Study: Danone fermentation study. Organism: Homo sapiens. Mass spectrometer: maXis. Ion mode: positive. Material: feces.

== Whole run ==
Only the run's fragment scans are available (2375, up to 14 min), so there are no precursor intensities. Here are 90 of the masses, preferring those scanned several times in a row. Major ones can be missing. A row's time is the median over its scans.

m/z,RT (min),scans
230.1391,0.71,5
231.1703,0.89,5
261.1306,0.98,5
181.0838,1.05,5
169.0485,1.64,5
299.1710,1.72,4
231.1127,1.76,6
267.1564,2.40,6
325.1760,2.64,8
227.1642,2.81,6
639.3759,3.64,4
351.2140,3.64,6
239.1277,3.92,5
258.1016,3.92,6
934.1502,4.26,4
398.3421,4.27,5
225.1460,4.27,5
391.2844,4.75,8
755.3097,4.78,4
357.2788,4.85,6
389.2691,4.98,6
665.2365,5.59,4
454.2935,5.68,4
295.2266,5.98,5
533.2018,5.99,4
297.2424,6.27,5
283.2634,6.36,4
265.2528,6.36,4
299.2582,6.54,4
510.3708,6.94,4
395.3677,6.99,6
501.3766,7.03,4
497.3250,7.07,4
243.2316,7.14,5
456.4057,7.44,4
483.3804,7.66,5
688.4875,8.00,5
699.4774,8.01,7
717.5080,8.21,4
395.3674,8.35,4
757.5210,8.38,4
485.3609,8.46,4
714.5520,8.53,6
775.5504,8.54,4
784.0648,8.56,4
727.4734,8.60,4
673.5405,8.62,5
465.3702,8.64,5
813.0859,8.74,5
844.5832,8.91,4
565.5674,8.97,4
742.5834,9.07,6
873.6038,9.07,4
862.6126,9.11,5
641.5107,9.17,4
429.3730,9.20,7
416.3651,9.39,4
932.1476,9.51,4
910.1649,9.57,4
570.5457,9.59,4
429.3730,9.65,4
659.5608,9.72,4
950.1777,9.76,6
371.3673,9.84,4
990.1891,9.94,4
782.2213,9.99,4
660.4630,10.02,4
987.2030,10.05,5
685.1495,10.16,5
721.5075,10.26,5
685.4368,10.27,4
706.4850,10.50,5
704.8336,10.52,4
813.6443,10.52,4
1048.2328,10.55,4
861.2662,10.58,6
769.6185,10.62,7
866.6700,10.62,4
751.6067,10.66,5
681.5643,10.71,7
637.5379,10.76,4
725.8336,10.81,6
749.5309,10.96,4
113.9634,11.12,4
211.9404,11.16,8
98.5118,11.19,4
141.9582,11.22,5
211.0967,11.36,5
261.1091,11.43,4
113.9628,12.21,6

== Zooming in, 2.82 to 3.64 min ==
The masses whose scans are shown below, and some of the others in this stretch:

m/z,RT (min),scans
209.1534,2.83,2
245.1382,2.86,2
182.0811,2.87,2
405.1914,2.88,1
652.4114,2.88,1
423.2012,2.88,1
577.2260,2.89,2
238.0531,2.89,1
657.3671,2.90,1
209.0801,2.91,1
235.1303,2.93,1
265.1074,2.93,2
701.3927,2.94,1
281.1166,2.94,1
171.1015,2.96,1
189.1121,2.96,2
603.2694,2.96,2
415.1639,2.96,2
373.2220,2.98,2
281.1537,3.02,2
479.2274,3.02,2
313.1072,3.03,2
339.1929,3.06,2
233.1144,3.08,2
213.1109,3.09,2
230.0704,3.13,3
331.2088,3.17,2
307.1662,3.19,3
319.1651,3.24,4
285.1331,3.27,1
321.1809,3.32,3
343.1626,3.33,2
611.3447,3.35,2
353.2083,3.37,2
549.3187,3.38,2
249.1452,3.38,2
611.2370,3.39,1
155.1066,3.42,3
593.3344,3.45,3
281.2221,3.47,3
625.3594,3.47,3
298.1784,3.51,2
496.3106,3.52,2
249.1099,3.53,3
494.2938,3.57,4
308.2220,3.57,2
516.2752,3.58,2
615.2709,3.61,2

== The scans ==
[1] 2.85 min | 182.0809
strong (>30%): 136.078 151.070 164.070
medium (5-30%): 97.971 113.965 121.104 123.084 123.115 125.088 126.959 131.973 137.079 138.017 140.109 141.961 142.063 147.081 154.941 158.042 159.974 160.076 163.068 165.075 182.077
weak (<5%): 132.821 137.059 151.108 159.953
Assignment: Tentatively CCNc1c(O)cccc1C(=O)O or a related isomer (C9H11NO3, [M+H]+).

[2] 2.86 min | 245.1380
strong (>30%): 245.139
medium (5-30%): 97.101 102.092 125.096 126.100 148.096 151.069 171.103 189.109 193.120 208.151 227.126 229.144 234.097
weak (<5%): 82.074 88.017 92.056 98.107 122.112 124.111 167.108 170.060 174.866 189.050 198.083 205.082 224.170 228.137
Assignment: Tentative composition C12H21O5+. This scan alone may not settle the call.

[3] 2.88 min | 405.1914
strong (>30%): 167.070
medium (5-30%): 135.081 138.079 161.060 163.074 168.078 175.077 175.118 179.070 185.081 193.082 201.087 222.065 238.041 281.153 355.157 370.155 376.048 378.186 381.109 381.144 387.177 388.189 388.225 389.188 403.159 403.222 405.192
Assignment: Composition C22H29O7+; not identified further.
Peaks: 135.081 = C9H11O+; 161.060 = C10H9O2+; 167.070 = C9H11O3+; 179.070 = C10H11O3+; 185.081 = C9H13O4+; 281.153 = C19H21O2+ (loss of C3H8O5); 405.192 = C22H29O7+ (precursor)

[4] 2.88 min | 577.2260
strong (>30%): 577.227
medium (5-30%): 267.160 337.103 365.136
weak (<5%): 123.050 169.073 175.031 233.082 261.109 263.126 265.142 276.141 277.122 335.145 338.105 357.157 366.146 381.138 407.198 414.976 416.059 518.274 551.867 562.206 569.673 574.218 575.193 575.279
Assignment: Tentative composition C27H38NaO12+. This scan alone may not settle the call.
Peaks: 261.109 = C13H18NaO4+; 263.126 = C13H20NaO4+; 265.142 = C13H22NaO4+; 267.160 = C15H23O4+; 277.122 = C19H17O2+; 335.145 = C16H24NaO6+; 337.103 = C18H18NaO5+; 365.136 = C20H22NaO5+; 381.138 = C15H25O11+ (loss of C12H13NaO); 577.227 = C27H38NaO12+ (precursor)

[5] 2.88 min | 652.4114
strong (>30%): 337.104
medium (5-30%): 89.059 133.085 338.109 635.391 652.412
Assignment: Tentative composition C28H62NO15+. This scan alone may not settle the call.

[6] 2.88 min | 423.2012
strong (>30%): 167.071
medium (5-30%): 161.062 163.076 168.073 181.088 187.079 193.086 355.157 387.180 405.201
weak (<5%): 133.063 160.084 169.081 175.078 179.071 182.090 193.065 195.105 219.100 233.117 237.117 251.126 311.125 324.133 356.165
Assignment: Ion C22H31O8+, likely [M+H]+ of C22H30O8; structure open. This scan alone may not settle the call.
Candidates for C22H30O8 [M+H]+, with the chance of each: 30% 5,5'-Dimethoxysecoisolariciresinol, COc1cc(CC(CO)C(CO)Cc2cc(OC)c(O)c(OC)c2)cc(OC)c1O; 3% COc1cc(O)c(C(O)C(C)C(CO)Cc2cc(O)c(OC)c(OC)c2)cc1OC (in silico); 67% not listed
Peaks: 167.071 = C9H11O3+; 193.086 = C11H13O3+; 233.117 = C14H17O3+ (loss of C8H14O5); 387.180 = C22H27O6+ (loss of 2 H2O)

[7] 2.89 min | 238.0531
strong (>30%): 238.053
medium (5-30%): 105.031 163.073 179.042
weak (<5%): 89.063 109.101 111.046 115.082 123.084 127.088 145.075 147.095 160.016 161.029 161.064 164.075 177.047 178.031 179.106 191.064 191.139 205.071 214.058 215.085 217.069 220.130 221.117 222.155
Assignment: Losses from the precursor: C2H4O2 to 178.031. No formula scored well. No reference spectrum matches.

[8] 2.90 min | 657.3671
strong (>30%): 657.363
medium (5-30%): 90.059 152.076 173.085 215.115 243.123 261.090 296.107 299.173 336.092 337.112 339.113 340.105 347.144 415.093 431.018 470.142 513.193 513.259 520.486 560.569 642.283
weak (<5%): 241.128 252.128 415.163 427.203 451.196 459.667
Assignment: Tentative composition C28H58NaO15+. This ion alone may not settle the call.

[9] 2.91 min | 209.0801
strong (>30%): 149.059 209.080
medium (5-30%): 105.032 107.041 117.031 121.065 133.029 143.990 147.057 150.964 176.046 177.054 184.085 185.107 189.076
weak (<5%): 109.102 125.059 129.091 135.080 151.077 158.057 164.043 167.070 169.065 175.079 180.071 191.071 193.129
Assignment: Tentative composition C11H13O4+.
Peaks: 109.102 = C8H13+ (loss of C3O4); 121.065 = C8H9O+ (loss of C3H4O3); 125.059 = C7H9O2+ (loss of C4H4O2); 133.029 = C8H5O2+ (loss of C3H8O2); 135.080 = C9H11O+ (loss of C2H2O3); 149.059 = C9H9O2+ (loss of C2H4O2); 167.070 = C9H11O3+ (loss of C2H2O); 176.046 = C10H8O3+•; 177.054 = C10H9O3+ (loss of CH4O); 209.080 = C11H13O4+ (precursor)

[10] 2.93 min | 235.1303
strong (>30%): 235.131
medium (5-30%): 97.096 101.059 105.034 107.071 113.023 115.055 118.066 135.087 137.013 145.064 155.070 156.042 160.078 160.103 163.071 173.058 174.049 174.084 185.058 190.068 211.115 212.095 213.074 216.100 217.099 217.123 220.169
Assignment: Tentative composition C12H20NaO3+.

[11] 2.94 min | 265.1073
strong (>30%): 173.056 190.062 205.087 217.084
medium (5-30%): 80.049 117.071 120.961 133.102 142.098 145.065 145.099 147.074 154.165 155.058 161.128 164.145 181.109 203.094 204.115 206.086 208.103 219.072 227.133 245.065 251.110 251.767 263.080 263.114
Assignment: Tentative composition C14H17O5+.

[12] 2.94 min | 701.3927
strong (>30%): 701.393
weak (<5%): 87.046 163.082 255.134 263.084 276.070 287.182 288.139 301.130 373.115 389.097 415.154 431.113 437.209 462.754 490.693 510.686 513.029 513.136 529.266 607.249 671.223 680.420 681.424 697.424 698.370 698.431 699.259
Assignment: Tentative composition C30H62NaO16+. This ion alone may not settle the call.

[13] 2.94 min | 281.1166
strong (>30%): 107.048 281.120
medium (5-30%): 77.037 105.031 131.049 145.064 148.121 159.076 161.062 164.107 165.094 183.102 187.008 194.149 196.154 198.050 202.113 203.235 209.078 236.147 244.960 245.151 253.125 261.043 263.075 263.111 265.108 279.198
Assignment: Small ions: 164.107 C10H14NO+, 159.076 C6H11N2O3+. No formula scored well. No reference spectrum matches.

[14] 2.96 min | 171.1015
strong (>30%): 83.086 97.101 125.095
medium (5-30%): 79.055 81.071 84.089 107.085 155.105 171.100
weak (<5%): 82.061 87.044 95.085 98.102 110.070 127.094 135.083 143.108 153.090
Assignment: Composition C9H15O3+; not identified further. This scan alone may not settle the call.
Candidates for C9H14O3 [M+H]+, with the chance of each: 5% 3-butyl-3-methyloxolane-2,5-dione, CCCCC1(C)CC(=O)OC1=O; 4% 3,3,4,4-tetramethyloxane-2,6-dione, CC1(C)CC(=O)OC(=O)C1(C)C; 3% 3-methyl-3-propyloxane-2,6-dione, CCCC1(C)CCC(=O)OC1=O; 88% not listed
Peaks: 79.055 = C6H7+ (loss of C3H8O3); 83.086 = C6H11+ (loss of C3H4O3); 95.085 = C7H11+ (loss of C2H4O3); 97.101 = C7H13+ (loss of C2H2O3); 107.085 = C8H11+ (loss of CH2O2 + H2O); 125.095 = C8H13O+ (loss of CH2O2); 153.090 = C9H13O2+ (loss of H2O); 171.100 = C9H15O3+ (precursor)

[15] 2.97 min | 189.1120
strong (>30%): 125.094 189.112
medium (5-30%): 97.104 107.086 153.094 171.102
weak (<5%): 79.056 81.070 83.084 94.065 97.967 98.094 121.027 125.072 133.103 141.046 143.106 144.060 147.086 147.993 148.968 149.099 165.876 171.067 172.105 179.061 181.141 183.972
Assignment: Composition C9H17O4+; not identified further. This scan alone may not settle the call.

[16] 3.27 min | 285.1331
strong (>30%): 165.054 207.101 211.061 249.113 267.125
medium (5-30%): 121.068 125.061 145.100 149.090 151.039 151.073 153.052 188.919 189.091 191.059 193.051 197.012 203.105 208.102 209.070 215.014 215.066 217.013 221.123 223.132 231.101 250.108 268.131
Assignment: Composition C14H21O6+; not identified further.
Candidates for C14H20O6 [M+H]+, with the chance of each: 15% Cc1c(CCCC(C)O)oc(CCC(=O)O)c1C(=O)O; 85% not listed
Peaks: 151.039 = C8H7O3+ (loss of C6H14O3); 165.054 = C9H9O3+ (loss of C5H12O3); 189.091 = C12H13O2+; 207.101 = C12H15O3+ (loss of C2H6O3); 211.061 = C10H11O5+ (loss of C4H10O); 223.132 = C13H19O3+ (loss of CH2O3); 231.101 = C14H15O3+ (loss of 3 H2O); 249.113 = C14H17O4+ (loss of 2 H2O); 268.131 = C14H20O5+•

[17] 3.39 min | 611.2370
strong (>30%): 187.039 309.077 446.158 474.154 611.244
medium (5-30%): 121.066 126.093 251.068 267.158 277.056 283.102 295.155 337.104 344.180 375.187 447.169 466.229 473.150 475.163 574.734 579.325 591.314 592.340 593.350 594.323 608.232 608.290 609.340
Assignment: Formula only (level 4): C33H33F3N2O6, [M+H]+.
Peaks: 121.066 = C5H10FO2+; 187.039 = C11H7O3+; 251.068 = C14H10F3O+; 267.158 = C15H23O4+; 295.155 = C13H24FO6+; 309.077 = C15H14FO6+; 447.169 = C27H22F3N2O+ (loss of C6H12O5); 475.163 = C28H22F3N2O2+ (loss of C5H12O4)

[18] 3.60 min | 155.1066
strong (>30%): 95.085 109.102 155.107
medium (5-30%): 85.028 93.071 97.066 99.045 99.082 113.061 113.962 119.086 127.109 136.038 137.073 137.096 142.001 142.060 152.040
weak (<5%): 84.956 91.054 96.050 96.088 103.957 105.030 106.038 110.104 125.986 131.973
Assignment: Composition C9H15O2+; not identified further. This scan alone may not settle the call.

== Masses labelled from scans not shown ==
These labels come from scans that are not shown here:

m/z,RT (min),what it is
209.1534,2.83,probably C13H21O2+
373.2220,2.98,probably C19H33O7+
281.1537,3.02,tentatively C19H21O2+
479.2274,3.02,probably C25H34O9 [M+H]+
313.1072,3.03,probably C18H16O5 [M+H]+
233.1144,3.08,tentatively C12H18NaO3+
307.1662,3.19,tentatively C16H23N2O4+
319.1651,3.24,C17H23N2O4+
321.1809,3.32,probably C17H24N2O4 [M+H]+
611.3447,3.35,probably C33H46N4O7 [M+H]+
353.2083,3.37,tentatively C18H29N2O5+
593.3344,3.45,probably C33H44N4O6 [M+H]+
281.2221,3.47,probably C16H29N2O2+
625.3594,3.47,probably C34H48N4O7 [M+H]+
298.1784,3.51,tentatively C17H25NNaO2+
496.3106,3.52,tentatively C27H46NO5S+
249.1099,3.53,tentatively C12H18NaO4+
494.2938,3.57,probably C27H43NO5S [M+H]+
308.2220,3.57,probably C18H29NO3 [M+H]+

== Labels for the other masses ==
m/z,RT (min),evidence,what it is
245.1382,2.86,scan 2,tentatively C12H21O5+
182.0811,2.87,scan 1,"tentatively CCNc1c(O)cccc1C(=O)O or an isomer, C9H11NO3 [M+H]+"
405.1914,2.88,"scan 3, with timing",probably [M+H-H2O]+ of the molecule that gives 423.2012 (C22H30O8)
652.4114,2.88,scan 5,tentatively C28H62NO15+
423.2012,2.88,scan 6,probably C22H30O8 [M+H]+
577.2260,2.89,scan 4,tentatively C27H38NaO12+
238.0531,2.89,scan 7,not assigned
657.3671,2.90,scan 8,tentatively C28H58NaO15+
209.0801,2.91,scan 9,tentatively C11H13O4+
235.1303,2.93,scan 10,tentatively C12H20NaO3+
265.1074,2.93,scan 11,tentatively C14H17O5+
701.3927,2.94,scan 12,tentatively C30H62NaO16+
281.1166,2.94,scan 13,not assigned
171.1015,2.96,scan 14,probably C9H15O3+
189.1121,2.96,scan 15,probably C9H17O4+
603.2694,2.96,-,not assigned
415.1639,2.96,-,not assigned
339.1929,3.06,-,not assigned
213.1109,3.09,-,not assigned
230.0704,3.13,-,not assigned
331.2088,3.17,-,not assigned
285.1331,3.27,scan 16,C14H21O6+
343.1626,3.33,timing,probably [M+Na]+ of the molecule that gives 321.1809 (C17H24N2O4)
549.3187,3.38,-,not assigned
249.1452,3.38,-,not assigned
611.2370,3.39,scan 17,probably C33H33F3N2O6 [M+H]+
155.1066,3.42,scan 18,probably C9H15O2+
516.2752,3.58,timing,probably [M+Na]+ of the molecule that gives 494.2938 (C27H43NO5S)
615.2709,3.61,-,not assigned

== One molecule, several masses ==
- At 2.88 min, 2 masses probably come from one molecule, C22H30O8: 423.2012 [M+H]+ and 405.1914 [M+H-H2O]+.
- At 3.32 min, 2 masses probably come from one molecule, C17H24N2O4: 321.1809 [M+H]+ and 343.1626 [M+Na]+.
- At 3.57 min, 2 masses probably come from one molecule, C27H43NO5S: 494.2938 [M+H]+ and 516.2752 [M+Na]+.